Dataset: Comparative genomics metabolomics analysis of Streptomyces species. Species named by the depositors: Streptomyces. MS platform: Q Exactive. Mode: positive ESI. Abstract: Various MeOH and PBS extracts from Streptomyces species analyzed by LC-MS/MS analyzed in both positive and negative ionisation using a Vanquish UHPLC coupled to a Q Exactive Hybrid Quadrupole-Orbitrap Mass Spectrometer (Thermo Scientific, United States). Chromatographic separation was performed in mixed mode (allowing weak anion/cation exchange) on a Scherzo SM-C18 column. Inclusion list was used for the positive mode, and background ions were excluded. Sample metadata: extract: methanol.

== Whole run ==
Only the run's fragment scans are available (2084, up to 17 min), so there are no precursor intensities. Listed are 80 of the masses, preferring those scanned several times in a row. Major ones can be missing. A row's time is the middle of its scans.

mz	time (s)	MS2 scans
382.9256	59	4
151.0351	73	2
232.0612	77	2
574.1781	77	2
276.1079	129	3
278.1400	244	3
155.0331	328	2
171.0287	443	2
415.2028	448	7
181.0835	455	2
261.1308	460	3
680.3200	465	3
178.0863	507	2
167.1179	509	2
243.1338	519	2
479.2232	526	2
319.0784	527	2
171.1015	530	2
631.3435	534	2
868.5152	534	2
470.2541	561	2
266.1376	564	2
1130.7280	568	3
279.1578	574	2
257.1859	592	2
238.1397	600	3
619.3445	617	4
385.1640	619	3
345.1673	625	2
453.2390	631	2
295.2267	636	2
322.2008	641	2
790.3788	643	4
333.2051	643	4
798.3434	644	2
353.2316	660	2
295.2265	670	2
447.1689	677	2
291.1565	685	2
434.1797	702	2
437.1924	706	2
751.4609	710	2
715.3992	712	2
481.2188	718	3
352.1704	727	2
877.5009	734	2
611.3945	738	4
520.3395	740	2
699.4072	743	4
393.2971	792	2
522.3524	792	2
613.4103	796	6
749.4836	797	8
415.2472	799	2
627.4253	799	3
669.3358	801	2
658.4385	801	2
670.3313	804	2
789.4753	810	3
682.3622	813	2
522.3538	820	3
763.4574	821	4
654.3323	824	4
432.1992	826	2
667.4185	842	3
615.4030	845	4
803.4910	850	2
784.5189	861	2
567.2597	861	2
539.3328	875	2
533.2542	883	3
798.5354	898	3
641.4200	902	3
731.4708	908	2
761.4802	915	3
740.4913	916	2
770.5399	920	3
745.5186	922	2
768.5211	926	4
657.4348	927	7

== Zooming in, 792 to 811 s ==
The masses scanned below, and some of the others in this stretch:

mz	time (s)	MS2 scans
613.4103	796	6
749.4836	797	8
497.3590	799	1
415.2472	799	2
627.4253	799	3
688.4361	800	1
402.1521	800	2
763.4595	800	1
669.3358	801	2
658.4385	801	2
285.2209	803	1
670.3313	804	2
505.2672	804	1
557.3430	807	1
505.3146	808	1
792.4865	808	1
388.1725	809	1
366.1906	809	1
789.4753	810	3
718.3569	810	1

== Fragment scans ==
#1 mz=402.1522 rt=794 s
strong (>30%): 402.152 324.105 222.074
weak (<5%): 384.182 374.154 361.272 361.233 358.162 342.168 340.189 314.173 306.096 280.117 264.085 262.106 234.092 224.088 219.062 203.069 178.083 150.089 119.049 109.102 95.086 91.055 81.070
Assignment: C19H25NNaO7+; most likely C19H25NO7 as [M+Na]+. No structure assigned. This ion alone may not settle the call. Estimated probability 0.79.

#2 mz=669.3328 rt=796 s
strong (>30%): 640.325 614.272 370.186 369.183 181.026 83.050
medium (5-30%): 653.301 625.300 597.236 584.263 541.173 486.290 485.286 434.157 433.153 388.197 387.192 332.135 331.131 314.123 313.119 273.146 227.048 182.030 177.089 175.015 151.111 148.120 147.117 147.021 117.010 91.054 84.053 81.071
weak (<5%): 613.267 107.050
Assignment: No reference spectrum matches. Formula: undetermined. Small ions: 147.117 C11H15+, 91.054 C7H7+, 83.050 C5H7O+, 81.071 C6H9+.

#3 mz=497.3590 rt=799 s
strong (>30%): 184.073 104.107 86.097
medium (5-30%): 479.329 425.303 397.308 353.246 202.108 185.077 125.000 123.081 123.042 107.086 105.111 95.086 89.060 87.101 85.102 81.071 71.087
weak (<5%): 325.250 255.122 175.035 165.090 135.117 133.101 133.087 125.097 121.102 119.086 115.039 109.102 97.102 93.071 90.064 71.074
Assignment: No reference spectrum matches. Formula: undetermined. Small ions: 107.086 C8H11+, 104.107 C5H14NO+, 95.086 C7H11+, 89.060 C4H9O2+, 86.097 C5H12N+. Often a marker: 104.107 (choline), 89.060 (polyethylene glycol unit); isomers are possible.

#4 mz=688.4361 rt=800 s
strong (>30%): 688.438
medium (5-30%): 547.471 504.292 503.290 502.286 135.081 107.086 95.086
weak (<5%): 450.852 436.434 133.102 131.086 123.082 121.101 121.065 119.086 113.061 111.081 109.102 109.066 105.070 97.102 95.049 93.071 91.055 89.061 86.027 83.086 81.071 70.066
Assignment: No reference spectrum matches. Formula: undetermined. Small ions: 135.081 C9H11O+, 109.102 C8H13+, 107.086 C8H11+, 95.086 C7H11+, 93.071 C7H9+.

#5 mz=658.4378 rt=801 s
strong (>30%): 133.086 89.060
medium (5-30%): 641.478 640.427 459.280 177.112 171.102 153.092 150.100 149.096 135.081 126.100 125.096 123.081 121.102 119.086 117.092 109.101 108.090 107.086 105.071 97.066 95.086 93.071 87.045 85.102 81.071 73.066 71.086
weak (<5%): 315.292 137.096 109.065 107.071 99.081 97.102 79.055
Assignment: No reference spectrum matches. Ranked ion formulas (unconfirmed): C31H64NO13+, score 0.80. Small ions: 149.096 C10H13O+, 133.086 C6H13O3+, 107.086 C8H11+, 89.060 C4H9O2+, 71.086 C5H11+. Often a marker: 133.086 (polyethylene glycol unit), 89.060 (polyethylene glycol unit); isomers are possible.

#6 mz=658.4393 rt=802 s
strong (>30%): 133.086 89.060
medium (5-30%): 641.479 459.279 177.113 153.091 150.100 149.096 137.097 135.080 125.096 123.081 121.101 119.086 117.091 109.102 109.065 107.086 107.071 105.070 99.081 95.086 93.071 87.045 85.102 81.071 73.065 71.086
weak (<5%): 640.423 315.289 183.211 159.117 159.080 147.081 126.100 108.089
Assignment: Ion formula probably C39H61O8+. The selected precursor is its M+1 isotope peak. Estimated probability 0.66.

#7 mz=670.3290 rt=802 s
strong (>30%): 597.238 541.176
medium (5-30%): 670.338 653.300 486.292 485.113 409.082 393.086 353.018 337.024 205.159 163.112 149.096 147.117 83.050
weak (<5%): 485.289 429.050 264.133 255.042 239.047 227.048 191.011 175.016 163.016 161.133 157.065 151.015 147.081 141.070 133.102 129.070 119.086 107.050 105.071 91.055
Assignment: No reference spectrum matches. Formula: undetermined. Small ions: 163.112 C11H15O+, 149.096 C10H13O+, 147.117 C11H15+, 83.050 C5H7O+.

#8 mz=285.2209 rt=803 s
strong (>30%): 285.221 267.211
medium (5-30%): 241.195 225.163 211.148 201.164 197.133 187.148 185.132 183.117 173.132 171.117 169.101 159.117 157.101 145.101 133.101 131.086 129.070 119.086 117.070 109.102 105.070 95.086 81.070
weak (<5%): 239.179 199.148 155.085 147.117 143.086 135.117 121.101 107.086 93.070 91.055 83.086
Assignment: Assigned product ions: 267.211 C20H27+, 201.164 C15H21+, 145.101 C11H13+, 131.086 C10H11+. Tentatively the lipid FA 20:5 (C20H30O2, [M+H-H2O]+). Estimated probability 0.63.

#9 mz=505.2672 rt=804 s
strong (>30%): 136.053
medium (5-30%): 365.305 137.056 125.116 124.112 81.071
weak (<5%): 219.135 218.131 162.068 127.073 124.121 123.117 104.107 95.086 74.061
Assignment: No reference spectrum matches. Ranked ion formulas (unconfirmed): C23H42N2O8P+, score 0.35; C28H38N2NaO5+, score 0.09. Small ions: 124.112 C8H14N+, 81.071 C6H9+.

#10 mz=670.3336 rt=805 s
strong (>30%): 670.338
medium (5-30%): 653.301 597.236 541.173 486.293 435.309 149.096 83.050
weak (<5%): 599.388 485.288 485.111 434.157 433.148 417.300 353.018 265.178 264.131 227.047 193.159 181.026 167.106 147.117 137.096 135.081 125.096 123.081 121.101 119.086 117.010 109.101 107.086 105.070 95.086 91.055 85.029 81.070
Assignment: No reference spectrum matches. Formula: undetermined. Small ions: 149.096 C10H13O+, 147.117 C11H15+, 107.086 C8H11+, 105.070 C8H9+, 83.050 C5H7O+.

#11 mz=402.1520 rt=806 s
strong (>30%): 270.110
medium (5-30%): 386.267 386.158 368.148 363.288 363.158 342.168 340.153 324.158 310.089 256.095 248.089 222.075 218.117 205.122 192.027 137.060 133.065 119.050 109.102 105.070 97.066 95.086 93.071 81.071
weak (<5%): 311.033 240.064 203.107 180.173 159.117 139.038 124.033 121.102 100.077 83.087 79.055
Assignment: Ion formula C19H25NNaO7+; adduct and structure open. This ion alone may not settle the call. Estimated probability 0.92.

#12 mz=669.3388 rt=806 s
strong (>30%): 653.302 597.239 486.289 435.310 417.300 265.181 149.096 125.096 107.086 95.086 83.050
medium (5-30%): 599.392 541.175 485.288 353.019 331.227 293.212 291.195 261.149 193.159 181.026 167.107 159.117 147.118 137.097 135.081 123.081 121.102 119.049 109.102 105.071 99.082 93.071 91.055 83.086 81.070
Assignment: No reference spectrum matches. Formula: undetermined. Small ions: 149.096 C10H13O+, 125.096 C8H13O+, 123.081 C8H11O+, 107.086 C8H11+, 95.086 C7H11+.

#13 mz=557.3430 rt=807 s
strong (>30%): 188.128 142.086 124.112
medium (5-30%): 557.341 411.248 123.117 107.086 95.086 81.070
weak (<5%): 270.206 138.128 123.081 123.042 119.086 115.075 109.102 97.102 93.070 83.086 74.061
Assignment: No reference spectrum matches. Ranked ion formulas (unconfirmed): C28H49N2O9+, score 0.61. Under C28H49N2O9+: peaks explained: 188.128 C9H18NO3+, 142.086 C7H12NO2+, 124.112 C8H14N+, 123.117 C9H15+, 95.086 C7H11+, 81.070 C6H9+.

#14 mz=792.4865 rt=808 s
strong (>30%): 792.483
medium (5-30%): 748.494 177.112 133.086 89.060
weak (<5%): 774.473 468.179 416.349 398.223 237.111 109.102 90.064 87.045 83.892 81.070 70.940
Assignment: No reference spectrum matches. Formula: undetermined. Small ions: 133.086 C6H13O3+, 109.102 C8H13+, 89.060 C4H9O2+, 87.045 C4H7O2+, 81.070 C6H9+. Often a marker: 133.086 (polyethylene glycol unit), 89.060 (polyethylene glycol unit); isomers are possible.

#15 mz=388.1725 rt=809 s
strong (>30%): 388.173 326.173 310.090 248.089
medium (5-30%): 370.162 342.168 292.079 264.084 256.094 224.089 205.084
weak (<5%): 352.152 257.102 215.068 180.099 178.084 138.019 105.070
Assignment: Peaks explained: 370.162 C19H25NNaO5+, 342.168 C18H25NNaO4+, 326.173 C18H25NNaO3+, 292.079 C12H15NNaO6+, 248.089 C11H15NNaO4+, 224.089 C9H15NNaO4+. C19H27NNaO6+; most likely C19H27NO6 as [M+Na]+. No structure assigned. Estimated probability 0.97.
Candidates for C19H27NO6 [M+Na]+, with the chance of each:
- Harzianic acid, CCCC=CC=CC(O)=C1C(=O)C(CC(O)(C(=O)O)C(C)C)N(C)C1=O (44%)
- CCCC=CC=CC(O)=C1C(=O)NC(CC(O)(C(=O)O)C(C)CC)C1=O (in silico) (3%)
- not listed (53%)

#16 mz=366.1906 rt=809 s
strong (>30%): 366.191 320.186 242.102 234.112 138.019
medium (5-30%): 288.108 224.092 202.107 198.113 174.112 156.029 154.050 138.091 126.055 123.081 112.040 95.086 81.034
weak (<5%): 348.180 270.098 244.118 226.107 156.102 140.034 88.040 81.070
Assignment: Fragment formulas: 320.186 C18H26NO4+, 242.102 C11H16NO5+, 234.112 C13H16NO3+, 138.019 C6H4NO3+. C19H28NO6+; most likely C19H27NO6 as [M+H]+. No structure assigned. Estimated probability 0.98.
Candidates for C19H27NO6 [M+H]+, with the chance of each:
- Harzianic acid, CCCC=CC=CC(O)=C1C(=O)C(CC(O)(C(=O)O)C(C)C)N(C)C1=O (45%)
- not listed (55%)

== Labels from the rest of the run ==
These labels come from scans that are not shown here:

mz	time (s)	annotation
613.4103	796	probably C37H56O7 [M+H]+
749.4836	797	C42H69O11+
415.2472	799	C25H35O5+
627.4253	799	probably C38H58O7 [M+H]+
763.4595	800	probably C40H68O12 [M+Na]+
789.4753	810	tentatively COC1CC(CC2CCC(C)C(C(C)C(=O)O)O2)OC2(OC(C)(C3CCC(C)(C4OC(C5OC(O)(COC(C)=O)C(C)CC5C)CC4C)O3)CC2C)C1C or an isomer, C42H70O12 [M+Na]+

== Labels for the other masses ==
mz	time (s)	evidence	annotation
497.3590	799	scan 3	unassigned
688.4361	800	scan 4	unassigned
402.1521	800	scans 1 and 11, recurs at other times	probably C19H25NO7 [M+Na]+ (perhaps background, or a peak's tail)
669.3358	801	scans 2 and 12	unassigned
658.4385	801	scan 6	perhaps an isotope peak of C39H61O8+
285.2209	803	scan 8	tentatively FA 20:5, C20H30O2 [M+H-H2O]+
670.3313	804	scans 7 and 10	unassigned
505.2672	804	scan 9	unassigned
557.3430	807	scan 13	unassigned
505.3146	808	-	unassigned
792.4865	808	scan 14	unassigned
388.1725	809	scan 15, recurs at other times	probably C19H27NO6 [M+Na]+ (perhaps background, or a peak's tail)
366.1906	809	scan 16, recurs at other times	probably C19H27NO6 [M+H]+ (perhaps background, or a peak's tail)
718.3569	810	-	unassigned